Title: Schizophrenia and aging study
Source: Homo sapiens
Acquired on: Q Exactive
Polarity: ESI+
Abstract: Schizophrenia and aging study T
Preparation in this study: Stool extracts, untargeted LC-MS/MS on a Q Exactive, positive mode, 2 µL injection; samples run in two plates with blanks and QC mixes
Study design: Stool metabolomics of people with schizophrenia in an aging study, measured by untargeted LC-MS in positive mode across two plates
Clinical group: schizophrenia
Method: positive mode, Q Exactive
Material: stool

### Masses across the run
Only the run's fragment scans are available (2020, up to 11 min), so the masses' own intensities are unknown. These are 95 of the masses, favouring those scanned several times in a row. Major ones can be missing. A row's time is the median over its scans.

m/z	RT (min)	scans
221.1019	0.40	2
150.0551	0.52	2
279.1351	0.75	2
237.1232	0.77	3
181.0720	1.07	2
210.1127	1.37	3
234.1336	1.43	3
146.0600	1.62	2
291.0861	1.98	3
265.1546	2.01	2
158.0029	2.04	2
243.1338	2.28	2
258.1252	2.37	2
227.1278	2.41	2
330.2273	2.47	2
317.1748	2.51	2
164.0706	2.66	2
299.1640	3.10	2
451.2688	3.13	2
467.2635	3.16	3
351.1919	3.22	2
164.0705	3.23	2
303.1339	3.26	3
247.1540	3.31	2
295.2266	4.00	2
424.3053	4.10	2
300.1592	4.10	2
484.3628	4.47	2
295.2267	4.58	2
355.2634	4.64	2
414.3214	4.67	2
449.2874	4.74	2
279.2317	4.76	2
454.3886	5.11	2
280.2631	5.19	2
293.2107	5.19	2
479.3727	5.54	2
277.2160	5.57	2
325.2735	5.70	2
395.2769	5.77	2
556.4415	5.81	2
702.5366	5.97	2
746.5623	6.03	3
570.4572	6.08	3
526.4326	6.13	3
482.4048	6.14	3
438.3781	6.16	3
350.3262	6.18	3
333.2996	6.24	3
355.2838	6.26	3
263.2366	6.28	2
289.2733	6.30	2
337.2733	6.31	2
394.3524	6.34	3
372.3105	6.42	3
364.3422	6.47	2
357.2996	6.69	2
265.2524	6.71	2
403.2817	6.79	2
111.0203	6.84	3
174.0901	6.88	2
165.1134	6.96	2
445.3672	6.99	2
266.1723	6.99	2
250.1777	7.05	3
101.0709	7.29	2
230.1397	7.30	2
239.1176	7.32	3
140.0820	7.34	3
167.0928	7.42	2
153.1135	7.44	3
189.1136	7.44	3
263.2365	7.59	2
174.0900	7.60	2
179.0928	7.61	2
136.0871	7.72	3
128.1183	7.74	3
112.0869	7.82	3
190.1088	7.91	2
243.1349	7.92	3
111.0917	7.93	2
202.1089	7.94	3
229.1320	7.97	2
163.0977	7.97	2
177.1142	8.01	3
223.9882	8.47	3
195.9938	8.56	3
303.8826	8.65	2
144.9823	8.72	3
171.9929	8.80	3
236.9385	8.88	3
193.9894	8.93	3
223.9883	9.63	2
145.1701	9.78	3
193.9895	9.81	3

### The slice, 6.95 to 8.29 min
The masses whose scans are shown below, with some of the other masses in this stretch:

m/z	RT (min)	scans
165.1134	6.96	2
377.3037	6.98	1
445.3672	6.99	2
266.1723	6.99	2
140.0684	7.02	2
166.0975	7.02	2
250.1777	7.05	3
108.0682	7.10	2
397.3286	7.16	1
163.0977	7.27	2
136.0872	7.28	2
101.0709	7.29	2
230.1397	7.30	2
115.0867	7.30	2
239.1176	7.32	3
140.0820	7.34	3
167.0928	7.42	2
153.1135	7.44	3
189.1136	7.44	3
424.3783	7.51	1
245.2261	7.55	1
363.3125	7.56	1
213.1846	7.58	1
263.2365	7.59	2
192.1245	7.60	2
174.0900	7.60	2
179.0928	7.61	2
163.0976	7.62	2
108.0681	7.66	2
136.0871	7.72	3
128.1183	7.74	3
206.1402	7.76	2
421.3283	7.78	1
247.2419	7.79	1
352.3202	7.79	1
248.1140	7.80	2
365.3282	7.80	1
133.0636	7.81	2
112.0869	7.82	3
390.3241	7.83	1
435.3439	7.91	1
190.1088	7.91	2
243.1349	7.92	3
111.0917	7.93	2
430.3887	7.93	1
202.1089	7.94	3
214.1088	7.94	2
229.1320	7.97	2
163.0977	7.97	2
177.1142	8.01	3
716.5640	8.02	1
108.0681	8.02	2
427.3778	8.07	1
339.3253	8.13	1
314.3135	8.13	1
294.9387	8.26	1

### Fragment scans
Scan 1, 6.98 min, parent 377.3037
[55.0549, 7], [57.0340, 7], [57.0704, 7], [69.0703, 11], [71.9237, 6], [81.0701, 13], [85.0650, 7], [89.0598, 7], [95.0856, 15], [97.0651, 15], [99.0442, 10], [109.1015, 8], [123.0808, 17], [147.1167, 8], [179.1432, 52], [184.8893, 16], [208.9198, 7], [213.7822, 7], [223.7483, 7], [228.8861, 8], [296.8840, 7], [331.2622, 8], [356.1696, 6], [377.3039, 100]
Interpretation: Mass differences fit C2H6O to 331.2622. By mass alone: 147.1167 C11H15+, 123.0808 C8H11O+, 109.1015 C8H13+, 99.0442 C5H7O2+, 97.0651 C6H9O+, 95.0856 C7H11+, 89.0598 C4H9O2+, 85.0650 C5H9O+, 81.0701 C6H9+, 69.0703 C5H9+, 57.0340 C3H5O+.

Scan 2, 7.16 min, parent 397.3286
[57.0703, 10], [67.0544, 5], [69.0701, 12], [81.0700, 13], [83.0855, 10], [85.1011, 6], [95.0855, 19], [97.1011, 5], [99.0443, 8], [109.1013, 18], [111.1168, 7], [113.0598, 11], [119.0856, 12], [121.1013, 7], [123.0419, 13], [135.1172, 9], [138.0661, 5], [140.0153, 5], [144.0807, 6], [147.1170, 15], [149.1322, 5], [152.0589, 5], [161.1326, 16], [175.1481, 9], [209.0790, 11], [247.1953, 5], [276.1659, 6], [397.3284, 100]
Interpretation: By mass alone: 161.1326 C12H17+, 149.1322 C11H17+, 147.1170 C11H15+, 144.0807 C10H10N+, 138.0661 C6H8N3O+, 135.1172 C10H15+, 121.1013 C9H13+, 119.0856 C9H11+, 113.0598 C6H9O2+, 111.1168 C8H15+, 109.1013 C8H13+, 99.0443 C5H7O2+, 97.1011 C7H13+, 95.0855 C7H11+, 85.1011 C6H13+, 83.0855 C6H11+, 81.0700 C6H9+, 69.0701 C5H9+, 67.0544 C5H7+, 57.0703 C4H9+. Tentative formulas, best first: C22H46NaO4+ 0.10.

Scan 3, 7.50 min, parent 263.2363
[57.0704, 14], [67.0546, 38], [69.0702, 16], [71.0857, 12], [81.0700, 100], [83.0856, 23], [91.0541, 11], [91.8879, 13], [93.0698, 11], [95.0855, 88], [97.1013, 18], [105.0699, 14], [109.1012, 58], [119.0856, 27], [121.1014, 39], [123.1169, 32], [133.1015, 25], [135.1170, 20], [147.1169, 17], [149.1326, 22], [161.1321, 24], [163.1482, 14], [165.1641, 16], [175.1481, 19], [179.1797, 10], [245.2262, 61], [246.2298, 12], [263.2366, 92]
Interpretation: Ion formula C18H31O+; adduct and structure open. Estimated probability 1.00.
Fragment ions: 263.2366 = precursor | 245.2262 = C18H29+ (loss of H2O) | 179.1797 = C13H23+ (loss of C5H8O) | 175.1481 = C13H19+ (loss of C5H12O) | 165.1641 = C12H21+ (loss of C6H10O) | 163.1482 = C12H19+ | 161.1321 = C12H17+ | 149.1326 = C11H17+ | 147.1169 = C11H15+ | 135.1170 = C10H15+ | 133.1015 = C10H13+ | 123.1169 = C9H15+ | 121.1014 = C9H13+ | 119.0856 = C9H11+ | 109.1012 = C8H13+ | 105.0699 = C8H9+ | 97.1013 = C7H13+ | 95.0855 = C7H11+ | 93.0698 = C7H9+ | 91.0541 = C7H7+ | 83.0856 = C6H11+ | 81.0700 = C6H9+ | 71.0857 = C5H11+ | 69.0702 = C5H9+ | 67.0546 = C5H7+ | 57.0704 = C4H9+

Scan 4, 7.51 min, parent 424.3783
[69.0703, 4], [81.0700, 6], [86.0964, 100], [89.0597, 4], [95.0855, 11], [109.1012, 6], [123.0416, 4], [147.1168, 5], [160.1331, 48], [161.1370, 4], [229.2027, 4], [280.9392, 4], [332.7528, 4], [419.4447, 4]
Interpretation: Likely the lipid FA 20:1 amide of leucine (C26H49NO3, [M+H]+). Estimated probability 0.79.
Fragment ions: 160.1331 = C8H18NO2+ | 147.1168 = C11H15+ | 109.1012 = C8H13+ | 95.0855 = C7H11+ | 86.0964 = C5H12N+ | 81.0700 = C6H9+

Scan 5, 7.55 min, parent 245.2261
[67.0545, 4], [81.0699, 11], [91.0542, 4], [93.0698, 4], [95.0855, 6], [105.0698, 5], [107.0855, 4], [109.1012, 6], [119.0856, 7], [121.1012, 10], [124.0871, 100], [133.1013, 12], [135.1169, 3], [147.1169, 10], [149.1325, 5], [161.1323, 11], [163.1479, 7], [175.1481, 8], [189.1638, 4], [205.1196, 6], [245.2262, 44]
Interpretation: Ion formula C18H29+; adduct and structure open. Much of the strong signal is not assigned to this ion.

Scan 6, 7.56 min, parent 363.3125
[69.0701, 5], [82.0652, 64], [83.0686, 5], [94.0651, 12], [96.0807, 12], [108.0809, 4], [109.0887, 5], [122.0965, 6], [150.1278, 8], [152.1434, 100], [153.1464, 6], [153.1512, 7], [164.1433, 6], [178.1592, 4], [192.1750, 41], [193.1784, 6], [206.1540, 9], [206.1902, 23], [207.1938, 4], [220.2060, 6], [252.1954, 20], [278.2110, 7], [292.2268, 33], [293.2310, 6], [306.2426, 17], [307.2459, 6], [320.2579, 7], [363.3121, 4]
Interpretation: By mass alone: 164.1433 C11H18N+, 152.1434 C10H18N+, 150.1278 C10H16N+, 122.0965 C8H12N+, 96.0807 C6H10N+, 94.0651 C6H8N+, 82.0652 C5H8N+.

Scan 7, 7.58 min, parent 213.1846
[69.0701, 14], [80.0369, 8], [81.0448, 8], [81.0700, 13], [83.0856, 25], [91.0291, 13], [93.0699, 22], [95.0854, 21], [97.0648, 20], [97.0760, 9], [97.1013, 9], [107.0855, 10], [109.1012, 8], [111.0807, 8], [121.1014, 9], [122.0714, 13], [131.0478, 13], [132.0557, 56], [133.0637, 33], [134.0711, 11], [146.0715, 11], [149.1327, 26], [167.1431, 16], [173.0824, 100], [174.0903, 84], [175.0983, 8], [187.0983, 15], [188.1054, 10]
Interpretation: Tentative composition C13H25O2+. Much of the strong signal is not assigned to this ion.

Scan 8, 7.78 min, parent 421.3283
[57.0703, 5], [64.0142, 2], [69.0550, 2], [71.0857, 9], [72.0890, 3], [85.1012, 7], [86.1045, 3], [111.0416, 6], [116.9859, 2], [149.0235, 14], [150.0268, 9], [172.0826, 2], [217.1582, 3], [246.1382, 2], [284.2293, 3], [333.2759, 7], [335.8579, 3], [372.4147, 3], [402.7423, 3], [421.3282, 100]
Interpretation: By mass alone: 85.1012 C6H13+, 71.0857 C5H11+, 57.0703 C4H9+.

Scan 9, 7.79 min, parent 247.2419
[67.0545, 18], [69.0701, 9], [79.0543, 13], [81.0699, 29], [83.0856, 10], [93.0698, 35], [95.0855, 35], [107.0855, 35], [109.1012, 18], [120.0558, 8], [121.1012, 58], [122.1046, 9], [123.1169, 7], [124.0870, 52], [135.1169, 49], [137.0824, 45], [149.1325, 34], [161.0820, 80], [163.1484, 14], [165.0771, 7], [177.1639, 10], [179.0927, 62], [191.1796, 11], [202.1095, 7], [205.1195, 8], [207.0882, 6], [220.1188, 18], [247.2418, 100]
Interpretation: Ion formula C18H31+; adduct and structure open. Estimated probability 0.93.
Fragment ions: 247.2418 = precursor | 191.1796 = C14H23+ (loss of C4H8) | 177.1639 = C13H21+ (loss of C5H10) | 163.1484 = C12H19+ (loss of C6H12) | 149.1325 = C11H17+ (loss of C7H14) | 135.1169 = C10H15+ | 123.1169 = C9H15+ | 121.1012 = C9H13+ | 109.1012 = C8H13+ | 107.0855 = C8H11+ | 95.0855 = C7H11+ | 93.0698 = C7H9+ | 83.0856 = C6H11+ | 81.0699 = C6H9+ | 79.0543 = C6H7+ | 69.0701 = C5H9+ | 67.0545 = C5H7+

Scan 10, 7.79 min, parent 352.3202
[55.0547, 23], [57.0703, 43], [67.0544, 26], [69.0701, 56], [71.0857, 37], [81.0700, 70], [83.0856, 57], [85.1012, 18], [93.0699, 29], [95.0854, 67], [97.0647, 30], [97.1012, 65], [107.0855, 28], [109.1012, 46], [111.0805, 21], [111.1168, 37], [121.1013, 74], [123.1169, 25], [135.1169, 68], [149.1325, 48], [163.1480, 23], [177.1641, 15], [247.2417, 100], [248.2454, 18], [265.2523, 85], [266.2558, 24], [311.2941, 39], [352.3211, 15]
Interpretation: Tentative composition C22H42NO2+. Estimated probability 0.79.
Fragment ions: 352.3211 = precursor | 311.2941 = C20H39O2+ (loss of C2H3N) | 265.2523 = C18H33O+ (loss of C4H9NO) | 247.2417 = C18H31+ | 177.1641 = C13H21+ | 163.1480 = C12H19+ | 149.1325 = C11H17+ | 135.1169 = C10H15+ | 123.1169 = C9H15+ | 121.1013 = C9H13+ | 111.1168 = C8H15+ | 111.0805 = C7H11O+ | 109.1012 = C8H13+ | 107.0855 = C8H11+ | 97.1012 = C7H13+ | 97.0647 = C6H9O+ | 95.0854 = C7H11+ | 93.0699 = C7H9+ | 85.1012 = C6H13+ | 83.0856 = C6H11+ | 81.0700 = C6H9+ | 71.0857 = C5H11+ | 69.0701 = C5H9+ | 67.0544 = C5H7+ | 57.0703 = C4H9+ | 55.0547 = C4H7+

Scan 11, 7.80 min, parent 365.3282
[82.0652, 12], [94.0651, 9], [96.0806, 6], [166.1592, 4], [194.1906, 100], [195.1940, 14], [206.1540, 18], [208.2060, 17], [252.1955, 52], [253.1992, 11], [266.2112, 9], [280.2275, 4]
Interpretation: By mass alone: 96.0806 C6H10N+, 94.0651 C6H8N+, 82.0652 C5H8N+.

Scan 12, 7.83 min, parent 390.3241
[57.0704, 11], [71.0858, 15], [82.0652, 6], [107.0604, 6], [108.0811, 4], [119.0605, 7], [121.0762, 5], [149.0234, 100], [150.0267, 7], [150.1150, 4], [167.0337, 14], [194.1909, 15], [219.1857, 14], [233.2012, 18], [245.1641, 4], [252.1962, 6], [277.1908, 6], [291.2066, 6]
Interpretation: By mass alone: 121.0762 C7H9N2+, 119.0605 C7H7N2+, 107.0604 C6H7N2+, 82.0652 C5H8N+, 71.0858 C5H11+, 57.0704 C4H9+.

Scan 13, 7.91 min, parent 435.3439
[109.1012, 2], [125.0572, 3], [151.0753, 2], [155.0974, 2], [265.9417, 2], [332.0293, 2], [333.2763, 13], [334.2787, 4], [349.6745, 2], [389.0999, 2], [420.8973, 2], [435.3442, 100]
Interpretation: Ion C25H48NaO4+, likely [M+Na]+ of C25H48O4; structure open. Estimated probability 0.88. Likely class: Fatty Acyls. This ion alone may not settle the call.
Fragment ions: 435.3442 = precursor | 333.2763 = C20H38NaO2+ | 151.0753 = C9H11O2+ | 125.0572 = C5H10NaO2+ | 109.1012 = C8H13+

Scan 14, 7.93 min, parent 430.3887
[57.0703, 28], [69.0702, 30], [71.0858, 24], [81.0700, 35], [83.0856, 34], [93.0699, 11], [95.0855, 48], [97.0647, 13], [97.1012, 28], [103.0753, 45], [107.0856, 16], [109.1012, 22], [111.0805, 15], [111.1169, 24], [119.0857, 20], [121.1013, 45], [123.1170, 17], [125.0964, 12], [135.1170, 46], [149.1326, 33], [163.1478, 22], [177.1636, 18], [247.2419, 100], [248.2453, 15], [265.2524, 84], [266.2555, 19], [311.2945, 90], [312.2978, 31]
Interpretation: Comes out with scan 13, and together they fit one molecule, C25H48O4, as [M+Na]+ there and [M+NH4]+ here. So this ion is probably C25H52NO4+.
Fragment ions: 311.2945 = C20H39O2+ | 177.1636 = C13H21+ | 163.1478 = C12H19+ | 149.1326 = C11H17+ | 135.1170 = C10H15+ | 125.0964 = C8H13O+ | 123.1170 = C9H15+ | 121.1013 = C9H13+ | 119.0857 = C9H11+ | 111.1169 = C8H15+ | 111.0805 = C7H11O+ | 109.1012 = C8H13+ | 107.0856 = C8H11+ | 103.0753 = C5H11O2+ | 97.1012 = C7H13+ | 97.0647 = C6H9O+ | 95.0855 = C7H11+ | 93.0699 = C7H9+ | 83.0856 = C6H11+ | 81.0700 = C6H9+ | 71.0858 = C5H11+ | 69.0702 = C5H9+ | 57.0703 = C4H9+

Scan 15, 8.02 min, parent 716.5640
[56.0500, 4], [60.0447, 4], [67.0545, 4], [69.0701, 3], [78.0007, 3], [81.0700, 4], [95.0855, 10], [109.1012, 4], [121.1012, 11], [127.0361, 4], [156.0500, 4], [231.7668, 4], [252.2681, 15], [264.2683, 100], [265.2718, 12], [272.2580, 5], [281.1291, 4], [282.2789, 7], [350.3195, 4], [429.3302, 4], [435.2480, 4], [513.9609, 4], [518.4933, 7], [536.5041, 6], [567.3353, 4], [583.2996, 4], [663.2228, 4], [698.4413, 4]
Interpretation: Likely the lipid HexCer 34:1;O3 (C40H77NO9, [M+H]+). Estimated probability 0.70.
Fragment ions: 536.5041 = C34H66NO3+ | 518.4933 = C34H64NO2+ | 282.2789 = C18H36NO+ | 272.2580 = C16H34NO2+ | 264.2683 = C18H34N+ | 252.2681 = C17H34N+ | 156.0500 = C3H10NO6+ | 121.1012 = C9H13+ | 95.0855 = C7H11+ | 81.0700 = C6H9+ | 67.0545 = C5H7+

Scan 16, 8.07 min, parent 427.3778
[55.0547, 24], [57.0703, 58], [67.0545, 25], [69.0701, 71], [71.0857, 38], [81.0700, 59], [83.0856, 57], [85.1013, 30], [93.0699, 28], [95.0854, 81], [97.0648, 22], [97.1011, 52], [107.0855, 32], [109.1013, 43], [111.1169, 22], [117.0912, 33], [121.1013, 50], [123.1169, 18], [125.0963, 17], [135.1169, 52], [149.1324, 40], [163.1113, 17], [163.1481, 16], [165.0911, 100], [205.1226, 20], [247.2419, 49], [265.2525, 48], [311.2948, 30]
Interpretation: Tentative composition C26H51O4+. The call may need more than this one scan. Estimated probability 0.66.
Chance of each structure for C26H50O4 [M+H]+: bis (2ethylhexyl) sebacate, CCCCC(CC)COC(=O)CCCCCCCCC(=O)OCC(CC)CCCC, p=0.07 | Dioctyl sebacate, CCCCCCCCOC(=O)CCCCCCCCC(=O)OCCCCCCCC, p=0.05 | none of these, p=0.88
Fragment ions: 311.2948 = C20H39O2+ | 265.2525 = C18H33O+ | 165.0911 = C10H13O2+ | 163.1481 = C12H19+ | 163.1113 = C11H15O+ | 149.1324 = C11H17+ | 135.1169 = C10H15+ | 125.0963 = C8H13O+ | 123.1169 = C9H15+ | 121.1013 = C9H13+ | 117.0912 = C6H13O2+ | 111.1169 = C8H15+ | 109.1013 = C8H13+ | 107.0855 = C8H11+ | 97.1011 = C7H13+ | 97.0648 = C6H9O+ | 95.0854 = C7H11+ | 93.0699 = C7H9+ | 85.1013 = C6H13+ | 83.0856 = C6H11+ | 81.0700 = C6H9+ | 71.0857 = C5H11+ | 69.0701 = C5H9+ | 67.0545 = C5H7+ | 57.0703 = C4H9+ | 55.0547 = C4H7+

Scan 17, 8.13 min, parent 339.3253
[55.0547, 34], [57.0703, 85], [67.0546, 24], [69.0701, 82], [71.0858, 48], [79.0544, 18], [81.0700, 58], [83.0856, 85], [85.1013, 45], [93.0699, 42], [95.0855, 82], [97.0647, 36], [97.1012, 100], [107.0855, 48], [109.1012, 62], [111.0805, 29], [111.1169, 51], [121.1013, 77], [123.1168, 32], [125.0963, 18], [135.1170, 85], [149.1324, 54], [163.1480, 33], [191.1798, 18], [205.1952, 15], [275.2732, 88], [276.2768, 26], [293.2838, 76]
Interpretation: Ion C22H43O2+, likely [M+H-H2O]+ of C22H44O3; structure open. Estimated probability 0.81. Likely class: Fatty Acyls.
Fragment ions: 293.2838 = C20H37O+ (loss of C2H6O) | 275.2732 = C20H35+ | 163.1480 = C12H19+ | 149.1324 = C11H17+ | 135.1170 = C10H15+ | 125.0963 = C8H13O+ | 123.1168 = C9H15+ | 121.1013 = C9H13+ | 111.1169 = C8H15+ | 111.0805 = C7H11O+ | 109.1012 = C8H13+ | 107.0855 = C8H11+ | 97.1012 = C7H13+ | 97.0647 = C6H9O+ | 95.0855 = C7H11+ | 93.0699 = C7H9+ | 85.1013 = C6H13+ | 83.0856 = C6H11+ | 81.0700 = C6H9+ | 79.0544 = C6H7+ | 71.0858 = C5H11+ | 69.0701 = C5H9+ | 67.0546 = C5H7+ | 57.0703 = C4H9+ | 55.0547 = C4H7+

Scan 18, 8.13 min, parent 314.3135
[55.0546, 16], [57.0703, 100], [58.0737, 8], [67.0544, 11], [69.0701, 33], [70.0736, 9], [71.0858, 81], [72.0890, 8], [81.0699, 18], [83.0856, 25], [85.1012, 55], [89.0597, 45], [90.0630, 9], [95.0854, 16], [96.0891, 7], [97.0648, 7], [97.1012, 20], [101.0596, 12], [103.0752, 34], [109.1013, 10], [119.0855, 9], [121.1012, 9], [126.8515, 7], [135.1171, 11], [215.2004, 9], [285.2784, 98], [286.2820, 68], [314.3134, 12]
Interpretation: Mass differences fit C2H4 to 286.2820. By mass alone: 109.1013 C8H13+, 103.0752 C5H11O2+, 101.0596 C5H9O2+, 97.1012 C7H13+, 97.0648 C6H9O+, 95.0854 C7H11+, 89.0597 C4H9O2+, 85.1012 C6H13+, 83.0856 C6H11+, 81.0699 C6H9+, 71.0858 C5H11+, 69.0701 C5H9+, 67.0544 C5H7+, 57.0703 C4H9+, 55.0546 C4H7+. Commonly read as 89.0597 (polyethylene glycol unit), though other structures fit.

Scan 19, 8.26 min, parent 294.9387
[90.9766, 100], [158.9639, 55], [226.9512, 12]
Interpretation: Likely salt cluster ion. Estimated probability 0.80.

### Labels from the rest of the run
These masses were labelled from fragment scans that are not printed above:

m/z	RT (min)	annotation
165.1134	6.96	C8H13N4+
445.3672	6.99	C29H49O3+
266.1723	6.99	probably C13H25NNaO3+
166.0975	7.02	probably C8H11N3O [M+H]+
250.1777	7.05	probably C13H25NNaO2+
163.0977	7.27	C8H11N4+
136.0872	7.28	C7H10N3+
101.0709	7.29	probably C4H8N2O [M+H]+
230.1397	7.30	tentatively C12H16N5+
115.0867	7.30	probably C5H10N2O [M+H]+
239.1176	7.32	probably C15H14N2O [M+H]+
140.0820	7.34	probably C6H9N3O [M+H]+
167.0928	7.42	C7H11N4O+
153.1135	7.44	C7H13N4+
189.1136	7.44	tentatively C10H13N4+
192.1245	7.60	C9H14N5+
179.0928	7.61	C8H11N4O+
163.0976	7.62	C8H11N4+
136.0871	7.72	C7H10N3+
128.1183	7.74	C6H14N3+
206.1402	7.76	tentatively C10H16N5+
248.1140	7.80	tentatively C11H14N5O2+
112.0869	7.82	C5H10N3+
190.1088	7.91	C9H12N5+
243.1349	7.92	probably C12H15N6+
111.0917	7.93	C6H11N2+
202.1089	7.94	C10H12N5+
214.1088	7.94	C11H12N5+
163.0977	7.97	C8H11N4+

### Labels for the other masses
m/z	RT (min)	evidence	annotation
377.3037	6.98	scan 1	not assigned
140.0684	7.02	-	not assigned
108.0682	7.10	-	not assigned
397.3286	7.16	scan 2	not assigned
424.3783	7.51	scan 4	likely FA 20:1 amide of leucine, C26H49NO3 [M+H]+
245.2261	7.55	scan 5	probably C18H29+ (the spectrum may be mixed)
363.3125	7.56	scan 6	not assigned
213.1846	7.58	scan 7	tentatively C13H25O2+ (the spectrum may be mixed)
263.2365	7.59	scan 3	C18H31O+
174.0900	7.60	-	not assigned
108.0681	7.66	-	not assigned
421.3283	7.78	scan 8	not assigned
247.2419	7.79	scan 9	C18H31+
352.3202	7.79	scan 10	tentatively C22H42NO2+
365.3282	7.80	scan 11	not assigned
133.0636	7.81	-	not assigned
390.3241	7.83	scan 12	not assigned
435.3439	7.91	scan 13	probably C25H48O4 [M+Na]+
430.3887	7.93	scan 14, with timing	probably [M+NH4]+ of the molecule that gives 435.3439 (C25H48O4)
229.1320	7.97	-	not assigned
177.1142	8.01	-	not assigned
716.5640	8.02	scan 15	likely HexCer 34:1;O3, C40H77NO9 [M+H]+
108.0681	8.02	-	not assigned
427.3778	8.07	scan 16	tentatively C26H51O4+
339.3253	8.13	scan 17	probably C22H44O3 [M+H-H2O]+
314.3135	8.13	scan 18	not assigned
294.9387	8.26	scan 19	probably a salt cluster ion

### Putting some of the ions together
- At 7.91 min, 2 masses probably come from one molecule, C25H48O4: 435.3439 [M+Na]+ and 430.3887 [M+NH4]+.